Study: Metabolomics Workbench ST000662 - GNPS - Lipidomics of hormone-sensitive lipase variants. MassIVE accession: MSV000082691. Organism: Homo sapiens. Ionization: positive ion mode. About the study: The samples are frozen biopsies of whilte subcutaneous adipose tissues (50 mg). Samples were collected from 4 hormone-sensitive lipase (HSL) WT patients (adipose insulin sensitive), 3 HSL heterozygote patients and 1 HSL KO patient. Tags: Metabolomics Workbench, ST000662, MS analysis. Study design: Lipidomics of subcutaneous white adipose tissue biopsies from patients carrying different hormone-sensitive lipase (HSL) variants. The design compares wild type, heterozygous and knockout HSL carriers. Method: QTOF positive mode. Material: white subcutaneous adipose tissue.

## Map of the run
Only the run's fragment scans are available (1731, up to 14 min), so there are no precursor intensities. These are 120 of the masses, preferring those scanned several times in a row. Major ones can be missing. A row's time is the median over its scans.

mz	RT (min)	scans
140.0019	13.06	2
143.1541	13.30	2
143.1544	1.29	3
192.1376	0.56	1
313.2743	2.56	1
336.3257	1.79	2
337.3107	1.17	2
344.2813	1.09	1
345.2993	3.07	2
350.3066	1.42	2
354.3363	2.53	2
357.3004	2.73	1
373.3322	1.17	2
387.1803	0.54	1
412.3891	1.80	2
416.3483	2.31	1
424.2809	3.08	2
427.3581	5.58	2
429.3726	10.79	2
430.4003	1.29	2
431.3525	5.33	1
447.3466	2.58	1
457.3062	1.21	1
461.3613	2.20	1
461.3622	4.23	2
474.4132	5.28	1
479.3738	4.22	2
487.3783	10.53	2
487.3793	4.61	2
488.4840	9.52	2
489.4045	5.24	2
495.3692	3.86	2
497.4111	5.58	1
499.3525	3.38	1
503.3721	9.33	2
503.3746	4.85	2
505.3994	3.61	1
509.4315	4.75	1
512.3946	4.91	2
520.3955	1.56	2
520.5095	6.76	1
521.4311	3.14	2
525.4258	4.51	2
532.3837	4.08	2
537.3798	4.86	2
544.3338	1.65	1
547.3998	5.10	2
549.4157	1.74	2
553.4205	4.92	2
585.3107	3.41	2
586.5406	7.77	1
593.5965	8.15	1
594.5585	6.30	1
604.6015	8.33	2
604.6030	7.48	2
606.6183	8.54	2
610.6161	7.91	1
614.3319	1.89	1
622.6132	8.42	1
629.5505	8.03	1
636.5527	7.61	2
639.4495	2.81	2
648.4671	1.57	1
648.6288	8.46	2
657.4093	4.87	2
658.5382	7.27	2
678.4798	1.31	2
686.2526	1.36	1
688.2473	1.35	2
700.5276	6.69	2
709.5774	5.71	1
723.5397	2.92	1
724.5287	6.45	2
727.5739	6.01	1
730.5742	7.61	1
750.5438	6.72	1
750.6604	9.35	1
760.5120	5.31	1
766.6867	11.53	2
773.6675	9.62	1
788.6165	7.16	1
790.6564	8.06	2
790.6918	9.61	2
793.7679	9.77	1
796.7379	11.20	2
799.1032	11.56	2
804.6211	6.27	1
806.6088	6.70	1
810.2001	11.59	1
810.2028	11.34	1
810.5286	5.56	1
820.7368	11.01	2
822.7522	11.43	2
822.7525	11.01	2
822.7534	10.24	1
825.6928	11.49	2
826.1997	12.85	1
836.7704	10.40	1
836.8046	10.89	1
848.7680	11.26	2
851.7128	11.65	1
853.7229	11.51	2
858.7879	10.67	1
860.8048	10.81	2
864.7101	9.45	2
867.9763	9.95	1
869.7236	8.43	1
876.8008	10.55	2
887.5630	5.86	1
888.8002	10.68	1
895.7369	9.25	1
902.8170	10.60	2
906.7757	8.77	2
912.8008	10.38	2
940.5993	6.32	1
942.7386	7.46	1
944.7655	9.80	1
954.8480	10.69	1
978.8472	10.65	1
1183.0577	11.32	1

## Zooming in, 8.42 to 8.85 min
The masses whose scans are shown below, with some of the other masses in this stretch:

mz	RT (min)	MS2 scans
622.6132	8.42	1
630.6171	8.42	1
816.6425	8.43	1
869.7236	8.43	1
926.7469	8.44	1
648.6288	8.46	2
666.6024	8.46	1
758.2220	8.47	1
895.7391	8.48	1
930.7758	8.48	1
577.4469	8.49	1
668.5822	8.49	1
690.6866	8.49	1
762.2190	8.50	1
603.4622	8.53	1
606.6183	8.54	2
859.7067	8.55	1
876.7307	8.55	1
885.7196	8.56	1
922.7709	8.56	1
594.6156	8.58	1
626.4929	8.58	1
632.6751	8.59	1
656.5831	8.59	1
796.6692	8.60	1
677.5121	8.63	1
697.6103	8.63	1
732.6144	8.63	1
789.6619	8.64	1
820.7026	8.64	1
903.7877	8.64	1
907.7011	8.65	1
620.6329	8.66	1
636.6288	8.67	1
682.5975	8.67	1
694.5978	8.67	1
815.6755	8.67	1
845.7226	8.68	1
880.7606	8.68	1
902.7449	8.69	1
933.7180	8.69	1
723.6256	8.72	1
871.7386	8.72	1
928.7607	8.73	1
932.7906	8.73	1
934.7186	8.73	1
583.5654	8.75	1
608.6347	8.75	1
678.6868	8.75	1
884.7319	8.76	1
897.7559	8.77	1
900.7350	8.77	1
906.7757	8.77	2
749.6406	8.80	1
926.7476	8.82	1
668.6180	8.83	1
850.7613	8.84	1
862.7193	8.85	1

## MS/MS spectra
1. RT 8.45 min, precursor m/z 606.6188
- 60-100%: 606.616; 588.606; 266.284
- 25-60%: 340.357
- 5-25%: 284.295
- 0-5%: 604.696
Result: Ion formula C40H80NO2+; adduct and structure open.
Peak formulas, by exact mass:
266.284 C18H36N+
284.295 C18H38NO+
340.357 C22H46NO+
588.606 C40H78NO+ (H2O lost)
606.616 C40H80NO2+ (precursor)

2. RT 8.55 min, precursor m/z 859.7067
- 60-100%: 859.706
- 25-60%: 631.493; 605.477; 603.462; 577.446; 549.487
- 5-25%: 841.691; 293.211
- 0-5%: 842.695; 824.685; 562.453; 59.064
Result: Best ion formula, uncertain: C53H95O8+. Another ion of the same compound would help confirm this.
Peak formulas, by exact mass:
293.211 C18H29O3+
549.487 C35H65O4+
577.446 C35H61O6+
603.462 C37H63O6+
605.477 C37H65O6+
631.493 C39H67O6+
841.691 C53H93O7+ (H2O lost)
859.706 C53H95O8+ (precursor)

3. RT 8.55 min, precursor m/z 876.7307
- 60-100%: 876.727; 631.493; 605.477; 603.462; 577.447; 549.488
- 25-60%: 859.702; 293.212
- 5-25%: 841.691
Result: Best ion formula, uncertain: C53H98NO8+.
Peak formulas, by exact mass:
293.212 C18H29O3+
549.488 C35H65O4+
577.447 C35H61O6+
603.462 C37H63O6+
605.477 C37H65O6+
631.493 C39H67O6+
841.691 C53H93O7+ (H2O + NH3 lost)
859.702 C53H95O8+ (NH3 lost)
876.727 C53H98NO8+ (precursor)

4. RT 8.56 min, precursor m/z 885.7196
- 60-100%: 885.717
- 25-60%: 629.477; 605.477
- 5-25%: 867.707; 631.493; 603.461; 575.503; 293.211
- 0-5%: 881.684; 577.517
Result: Best ion formula, uncertain: C55H97O8+.
Peak formulas, by exact mass:
293.211 C18H29O3+
575.503 C37H67O4+
577.517 C37H69O4+
603.461 C37H63O6+
605.477 C37H65O6+
629.477 C39H65O6+
631.493 C39H67O6+
867.707 C55H95O7+ (H2O lost)
885.717 C55H97O8+ (precursor)

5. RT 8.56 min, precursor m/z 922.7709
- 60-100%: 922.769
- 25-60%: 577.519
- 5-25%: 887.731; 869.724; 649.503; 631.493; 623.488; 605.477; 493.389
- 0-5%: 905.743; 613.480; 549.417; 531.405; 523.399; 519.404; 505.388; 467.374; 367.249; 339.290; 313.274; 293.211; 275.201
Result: Best ion formula, uncertain: C55H104NO9+.
Peak formulas, by exact mass:
275.201 C18H27O2+
293.211 C18H29O3+
313.274 C19H37O3+
339.290 C21H39O3+
367.249 C21H35O5+
467.374 C28H51O5+
493.389 C30H53O5+
505.388 C31H53O5+
519.404 C32H55O5+
523.399 C31H55O6+
549.417 C33H57O6+
577.519 C37H69O4+
605.477 C37H65O6+
623.488 C37H67O7+
649.503 C39H69O7+
869.724 C55H97O7+ (2 H2O + NH3 lost)
887.731 C55H99O8+ (H2O + NH3 lost)
905.743 C55H101O9+ (NH3 lost)
922.769 C55H104NO9+ (precursor)

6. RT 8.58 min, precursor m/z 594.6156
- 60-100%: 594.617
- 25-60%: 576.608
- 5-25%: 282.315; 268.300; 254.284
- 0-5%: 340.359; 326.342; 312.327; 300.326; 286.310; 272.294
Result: Best ion formula, uncertain: C39H80NO2+.
Peak formulas, by exact mass:
254.284 C17H36N+
268.300 C18H38N+
272.294 C17H38NO+
282.315 C19H40N+
286.310 C18H40NO+
300.326 C19H42NO+
312.327 C20H42NO+
326.342 C21H44NO+
340.359 C22H46NO+
576.608 C39H78NO+ (H2O lost)
594.617 C39H80NO2+ (precursor)
Possible structures for C39H79NO2 [M+H]+ (probability):
CCCCCCCCCCCCCCCCCCCCCC(=O)NC(C)C(O)CCCCCCCCCCCCCC (in silico) (0.07)
CCCCCCCCCCCCCCCCCCCCCC(=O)NCC(O)CCCCCCCCCCCCCCC (in silico) (0.06)
CCCCCCCCCCCCCCCCCCCC(=O)NC(CC)C(O)CCCCCCCCCCCCCCC (in silico) (0.03)
not listed (0.84)

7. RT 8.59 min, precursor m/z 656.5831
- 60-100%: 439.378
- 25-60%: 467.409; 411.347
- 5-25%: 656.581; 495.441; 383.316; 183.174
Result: [M+NH4]+ of TG 36:0, C39H74O6 (rule-based lipid annotation). Only the total of carbons and double bonds is known.
Peak formulas, by exact mass:
183.174 C12H23O+
383.316 C23H43O4+
411.347 C25H47O4+
439.378 C27H51O4+
467.409 C29H55O4+
495.441 C31H59O4+
656.581 C39H78NO6+ (precursor)

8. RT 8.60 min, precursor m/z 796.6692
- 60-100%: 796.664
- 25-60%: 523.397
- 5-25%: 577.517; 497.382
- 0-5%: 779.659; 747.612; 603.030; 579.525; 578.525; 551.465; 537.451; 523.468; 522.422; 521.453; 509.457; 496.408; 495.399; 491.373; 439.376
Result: C47H90NO8+; most likely C47H86O8 as [M+NH4]+. No structure assigned. Class: Glycerolipids.
Peak formulas, by exact mass:
439.376 C27H51O4+
497.382 C29H53O6+
509.457 C32H61O4+
523.397 C31H55O6+
537.451 C33H61O5+
551.465 C34H63O5+
577.517 C37H69O4+
747.612 C46H83O7+
796.664 C47H90NO8+ (precursor)
Possible structures for C47H86O8 [M+NH4]+ (probability):
CCCCCCCCC=CCCCCCCCC(=O)OCC(COC(=O)CCCCCCCCCCCCCCC)OC(=O)CCCCCCCC(=O)OC (in silico) (0.10)
CCCCCCCCC=CCCCCCCCC(=O)OC(COC(=O)CCCCCCCCCCCCCCC)COC(=O)CCCCCCCC(=O)OC (in silico) (0.08)
not listed (0.82)

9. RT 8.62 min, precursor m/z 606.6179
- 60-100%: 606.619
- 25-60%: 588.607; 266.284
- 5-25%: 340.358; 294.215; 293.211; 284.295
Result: Ion formula C40H80NO2+; adduct and structure open.
Peak formulas, by exact mass:
266.284 C18H36N+
284.295 C18H38NO+
340.358 C22H46NO+
588.607 C40H78NO+ (H2O lost)
606.619 C40H80NO2+ (precursor)

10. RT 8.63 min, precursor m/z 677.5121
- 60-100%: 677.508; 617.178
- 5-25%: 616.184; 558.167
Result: Elutes with scan 7, and together they fit one molecule, C39H74O6, as [M+NH4]+ there and [M+K]+ here. That would make the ion C39H74KO6+.

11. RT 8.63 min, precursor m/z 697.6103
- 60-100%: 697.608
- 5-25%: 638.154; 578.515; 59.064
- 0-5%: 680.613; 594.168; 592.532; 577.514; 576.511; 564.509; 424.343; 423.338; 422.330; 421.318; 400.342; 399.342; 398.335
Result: Best ion formula, uncertain: C41H81N2O6+. Another ion of the same compound would help confirm this.

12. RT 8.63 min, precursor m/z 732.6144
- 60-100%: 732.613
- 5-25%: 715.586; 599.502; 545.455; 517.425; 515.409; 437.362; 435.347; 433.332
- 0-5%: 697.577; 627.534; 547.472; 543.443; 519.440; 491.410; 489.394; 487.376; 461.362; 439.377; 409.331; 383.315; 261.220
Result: Level 3: TG 42:4 | C45H78O6 | [M+NH4]+.
Peak formulas, by exact mass:
261.220 C18H29O+
383.315 C23H43O4+
409.331 C25H45O4+
433.332 C27H45O4+
435.347 C27H47O4+
437.362 C27H49O4+
439.377 C27H51O4+
461.362 C29H49O4+
487.376 C31H51O4+
489.394 C31H53O4+
491.410 C31H55O4+
515.409 C33H55O4+
517.425 C33H57O4+
519.440 C33H59O4+
543.443 C35H59O4+
545.455 C35H61O4+
547.472 C35H63O4+
599.502 C39H67O4+
627.534 C41H71O4+
697.577 C45H77O5+ (H2O + NH3 lost)
715.586 C45H79O6+ (NH3 lost)
732.613 C45H82NO6+ (precursor)

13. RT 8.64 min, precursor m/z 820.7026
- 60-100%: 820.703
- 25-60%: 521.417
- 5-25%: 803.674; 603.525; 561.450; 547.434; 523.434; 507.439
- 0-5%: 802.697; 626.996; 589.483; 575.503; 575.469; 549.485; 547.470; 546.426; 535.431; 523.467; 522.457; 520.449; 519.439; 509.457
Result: Best ion formula, uncertain: C50H94NO7+.
Peak formulas, by exact mass:
507.439 C32H59O4+
509.457 C32H61O4+
519.439 C33H59O4+
523.434 C32H59O5+
547.434 C34H59O5+
547.470 C35H63O4+
561.450 C35H61O5+
575.469 C36H63O5+
575.503 C37H67O4+
589.483 C37H65O5+
603.525 C38H69NO4+•
802.697 C50H92NO6+ (H2O lost)
803.674 C50H91O7+ (NH3 lost)
820.703 C50H94NO7+ (precursor)

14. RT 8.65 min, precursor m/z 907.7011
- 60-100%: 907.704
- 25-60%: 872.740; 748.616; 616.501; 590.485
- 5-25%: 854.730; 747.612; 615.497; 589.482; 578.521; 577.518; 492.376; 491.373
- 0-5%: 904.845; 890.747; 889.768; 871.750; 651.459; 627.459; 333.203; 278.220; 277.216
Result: Ion formula C55H96NaO8+; adduct and structure open. Class: Glycerolipids. Another ion of the same compound would help confirm this.
Peak formulas, by exact mass:
277.216 C18H29O2+
333.203 C18H30NaO4+
627.459 C37H64NaO6+
651.459 C39H64NaO6+
907.704 C55H96NaO8+ (precursor)

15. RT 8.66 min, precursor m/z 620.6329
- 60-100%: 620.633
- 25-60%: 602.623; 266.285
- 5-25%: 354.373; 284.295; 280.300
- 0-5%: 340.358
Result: Ion formula C41H82NO2+; adduct and structure open. Class: Sphingolipids.
Peak formulas, by exact mass:
266.285 C18H36N+
280.300 C19H38N+
284.295 C18H38NO+
340.358 C22H46NO+
354.373 C23H48NO+
602.623 C41H80NO+ (H2O lost)
620.633 C41H82NO2+ (precursor)

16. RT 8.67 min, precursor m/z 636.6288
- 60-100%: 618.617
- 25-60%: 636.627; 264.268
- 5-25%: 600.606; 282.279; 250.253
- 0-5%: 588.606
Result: ceramide; Cer 41:1;O2; C41H81NO3; [M+H]+.
Peak formulas, by exact mass:
250.253 C17H32N+
264.268 C18H34N+
282.279 C18H36NO+
588.606 C40H78NO+ (CH4O2 lost)
600.606 C41H78NO+ (2 H2O lost)
618.617 C41H80NO2+ (H2O lost)
636.627 C41H82NO3+ (precursor)

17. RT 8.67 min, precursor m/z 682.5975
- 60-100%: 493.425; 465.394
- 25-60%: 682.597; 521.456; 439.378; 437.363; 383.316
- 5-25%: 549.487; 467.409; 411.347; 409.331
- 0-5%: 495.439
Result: Lipid: TG 38:1 (C41H76O6, [M+NH4]+).
Peak formulas, by exact mass:
383.316 C23H43O4+
409.331 C25H45O4+
411.347 C25H47O4+
437.363 C27H49O4+
439.378 C27H51O4+
465.394 C29H53O4+
467.409 C29H55O4+
493.425 C31H57O4+
495.439 C31H59O4+
521.456 C33H61O4+
549.487 C35H65O4+
682.597 C41H80NO6+ (precursor)

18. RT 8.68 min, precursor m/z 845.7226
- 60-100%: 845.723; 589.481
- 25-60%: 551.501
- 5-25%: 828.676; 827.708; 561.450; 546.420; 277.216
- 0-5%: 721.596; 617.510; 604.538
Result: Best ion formula, uncertain: C53H97O7+.
Peak formulas, by exact mass:
277.216 C18H29O2+
551.501 C35H67O4+
561.450 C35H61O5+
589.481 C37H65O5+
721.596 C44H81O7+
845.723 C53H97O7+ (precursor)

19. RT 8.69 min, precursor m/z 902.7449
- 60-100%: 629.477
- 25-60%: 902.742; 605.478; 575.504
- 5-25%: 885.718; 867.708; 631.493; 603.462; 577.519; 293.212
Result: Best ion formula, uncertain: C55H100NO8+.
Peak formulas, by exact mass:
293.212 C18H29O3+
575.504 C37H67O4+
577.519 C37H69O4+
603.462 C37H63O6+
605.478 C37H65O6+
629.477 C39H65O6+
631.493 C39H67O6+
867.708 C55H95O7+ (H2O + NH3 lost)
885.718 C55H97O8+ (NH3 lost)
902.742 C55H100NO8+ (precursor)

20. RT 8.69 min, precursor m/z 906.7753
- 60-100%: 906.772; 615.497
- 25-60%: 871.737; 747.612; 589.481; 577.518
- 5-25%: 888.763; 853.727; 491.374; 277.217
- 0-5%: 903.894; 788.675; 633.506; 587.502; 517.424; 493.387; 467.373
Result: Ion formula C55H104NO8+; adduct and structure open.
Peak formulas, by exact mass:
277.217 C18H29O2+
467.373 C28H51O5+
491.374 C30H51O5+
493.387 C30H53O5+
517.424 C33H57O4+
577.518 C37H69O4+
587.502 C38H67O4+
589.481 C37H65O5+
633.506 C39H69O6+
747.612 C46H83O7+
788.675 C49H90NO6+
853.727 C55H97O6+ (2 H2O + NH3 lost)
871.737 C55H99O7+ (H2O + NH3 lost)
888.763 C55H102NO7+ (H2O lost)
906.772 C55H104NO8+ (precursor)

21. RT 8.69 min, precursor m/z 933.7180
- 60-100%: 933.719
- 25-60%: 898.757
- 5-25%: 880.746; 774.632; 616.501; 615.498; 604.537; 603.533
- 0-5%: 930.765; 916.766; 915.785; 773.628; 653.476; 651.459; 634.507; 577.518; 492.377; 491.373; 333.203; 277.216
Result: Best ion formula, uncertain: C57H98NaO8+. Another ion of the same compound would help confirm this.
Peak formulas, by exact mass:
277.216 C18H29O2+
333.203 C18H30NaO4+
933.719 C57H98NaO8+ (precursor)

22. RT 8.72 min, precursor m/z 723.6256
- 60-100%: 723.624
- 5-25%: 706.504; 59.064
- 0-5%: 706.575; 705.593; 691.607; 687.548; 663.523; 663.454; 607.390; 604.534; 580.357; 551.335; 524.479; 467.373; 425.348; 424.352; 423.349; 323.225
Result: Ion formula C43H83N2O6+; adduct and structure open. Another ion of the same compound would help confirm this.

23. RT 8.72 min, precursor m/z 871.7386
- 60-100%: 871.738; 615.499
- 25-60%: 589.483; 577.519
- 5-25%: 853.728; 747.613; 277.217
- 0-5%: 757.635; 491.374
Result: Best ion formula, uncertain: C55H99O7+.
Peak formulas, by exact mass:
277.217 C18H29O2+
491.374 C30H51O5+
577.519 C37H69O4+
589.483 C37H65O5+
615.499 C39H67O5+
747.613 C46H83O7+
757.635 C48H85O6+
853.728 C55H97O6+ (H2O lost)
871.738 C55H99O7+ (precursor)

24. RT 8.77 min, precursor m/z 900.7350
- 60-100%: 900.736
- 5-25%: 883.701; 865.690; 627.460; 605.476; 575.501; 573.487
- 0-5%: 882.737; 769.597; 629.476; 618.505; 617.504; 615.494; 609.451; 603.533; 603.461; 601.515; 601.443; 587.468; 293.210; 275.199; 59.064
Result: Best ion formula, uncertain: C55H98NO8+.
Peak formulas, by exact mass:
275.199 C18H27O2+
293.210 C18H29O3+
573.487 C37H65O4+
575.501 C37H67O4+
587.468 C37H63O5+
601.443 C37H61O6+
603.461 C37H63O6+
603.533 C39H71O4+
605.476 C37H65O6+
617.504 C38H67NO5+•
627.460 C39H63O6+
629.476 C39H65O6+
769.597 C48H81O7+
865.690 C55H93O7+ (H2O + NH3 lost)
883.701 C55H95O8+ (NH3 lost)
900.736 C55H98NO8+ (precursor)

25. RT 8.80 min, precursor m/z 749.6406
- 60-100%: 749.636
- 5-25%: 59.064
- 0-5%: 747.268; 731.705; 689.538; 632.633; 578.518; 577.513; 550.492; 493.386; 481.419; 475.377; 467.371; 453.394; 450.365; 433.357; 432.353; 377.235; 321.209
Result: Ion formula C45H85N2O6+; adduct and structure open. Another ion of the same compound would help confirm this.

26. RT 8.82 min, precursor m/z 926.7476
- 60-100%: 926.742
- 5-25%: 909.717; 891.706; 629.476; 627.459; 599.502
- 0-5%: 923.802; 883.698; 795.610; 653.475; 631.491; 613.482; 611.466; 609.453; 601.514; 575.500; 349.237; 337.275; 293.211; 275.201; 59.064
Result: Best ion formula, uncertain: C57H100NO8+.
Peak formulas, by exact mass:
275.201 C18H27O2+
293.211 C18H29O3+
337.275 C21H37O3+
349.237 C21H33O4+
599.502 C39H67O4+
609.453 C39H61O5+
611.466 C39H63O5+
613.482 C39H65O5+
627.459 C39H63O6+
629.476 C39H65O6+
631.491 C39H67O6+
653.475 C41H65O6+
795.610 C50H83O7+
883.698 C55H95O8+ (C2H5N lost)
891.706 C57H95O7+ (H2O + NH3 lost)
909.717 C57H97O8+ (NH3 lost)
926.742 C57H100NO8+ (precursor)

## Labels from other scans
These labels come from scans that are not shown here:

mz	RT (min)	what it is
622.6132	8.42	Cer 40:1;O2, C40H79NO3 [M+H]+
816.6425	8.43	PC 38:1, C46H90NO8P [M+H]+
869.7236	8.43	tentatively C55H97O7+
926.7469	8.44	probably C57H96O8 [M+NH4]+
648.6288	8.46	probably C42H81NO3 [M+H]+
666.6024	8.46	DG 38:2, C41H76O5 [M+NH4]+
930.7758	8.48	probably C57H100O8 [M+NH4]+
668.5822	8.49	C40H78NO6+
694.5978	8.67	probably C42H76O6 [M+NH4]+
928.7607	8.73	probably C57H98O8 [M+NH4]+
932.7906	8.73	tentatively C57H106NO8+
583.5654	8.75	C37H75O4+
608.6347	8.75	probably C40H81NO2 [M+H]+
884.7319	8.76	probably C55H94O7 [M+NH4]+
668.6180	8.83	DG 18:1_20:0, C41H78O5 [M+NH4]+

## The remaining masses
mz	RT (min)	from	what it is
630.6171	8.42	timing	probably [M+H-H2O]+ of the molecule that gives 648.6288 (C42H81NO3)
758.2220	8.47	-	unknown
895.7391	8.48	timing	probably [M+H-H2O]+ of the molecule that gives 930.7758 (C57H100O8)
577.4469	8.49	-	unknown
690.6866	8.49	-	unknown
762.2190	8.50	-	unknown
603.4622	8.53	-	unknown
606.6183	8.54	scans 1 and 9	C40H80NO2+
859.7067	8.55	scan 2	tentatively C53H95O8+
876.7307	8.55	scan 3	tentatively C53H98NO8+
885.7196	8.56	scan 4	tentatively C55H97O8+
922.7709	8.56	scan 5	tentatively C55H104NO9+
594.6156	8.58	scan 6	tentatively C39H80NO2+
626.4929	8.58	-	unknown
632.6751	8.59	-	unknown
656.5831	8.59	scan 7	TG 36:0, C39H74O6 [M+NH4]+
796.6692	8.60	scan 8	probably C47H86O8 [M+NH4]+
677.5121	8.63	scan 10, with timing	probably [M+K]+ of the molecule that gives 656.5831 (TG 36:0)
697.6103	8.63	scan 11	tentatively C41H81N2O6+
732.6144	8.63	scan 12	TG 42:4, C45H78O6 [M+NH4]+
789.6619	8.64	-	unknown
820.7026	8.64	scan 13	tentatively C50H94NO7+
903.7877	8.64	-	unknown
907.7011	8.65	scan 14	probably C55H96NaO8+
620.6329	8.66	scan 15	C41H82NO2+
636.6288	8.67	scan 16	Cer 41:1;O2, C41H81NO3 [M+H]+
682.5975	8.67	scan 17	TG 38:1, C41H76O6 [M+NH4]+
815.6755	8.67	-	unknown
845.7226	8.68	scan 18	tentatively C53H97O7+
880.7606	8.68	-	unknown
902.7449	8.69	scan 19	tentatively C55H100NO8+
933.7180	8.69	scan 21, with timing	probably [M+Na]+ of the molecule that gives 928.7607 (C57H98O8)
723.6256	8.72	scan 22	probably C43H83N2O6+
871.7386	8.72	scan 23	tentatively C55H99O7+
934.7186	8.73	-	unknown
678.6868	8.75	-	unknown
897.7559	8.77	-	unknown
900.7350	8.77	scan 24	tentatively C55H98NO8+
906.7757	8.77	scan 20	C55H104NO8+
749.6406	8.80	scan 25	probably C45H85N2O6+
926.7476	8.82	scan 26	tentatively C57H100NO8+
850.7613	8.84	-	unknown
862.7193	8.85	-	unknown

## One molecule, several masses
- At 8.46 min, 2 masses probably come from one molecule, C42H81NO3: 648.6288 [M+H]+ and 630.6171 [M+H-H2O]+.
- At 8.48 min, 2 masses probably come from one molecule, C57H100O8: 930.7758 [M+NH4]+ and 895.7391 [M+H-H2O]+.
- At 8.59 min, 2 masses probably come from one molecule, TG 36:0 (C39H74O6): 656.5831 [M+NH4]+ and 677.5121 [M+K]+.
- At 8.73 min, 2 masses probably come from one molecule, C57H98O8: 928.7607 [M+NH4]+ and 933.7180 [M+Na]+.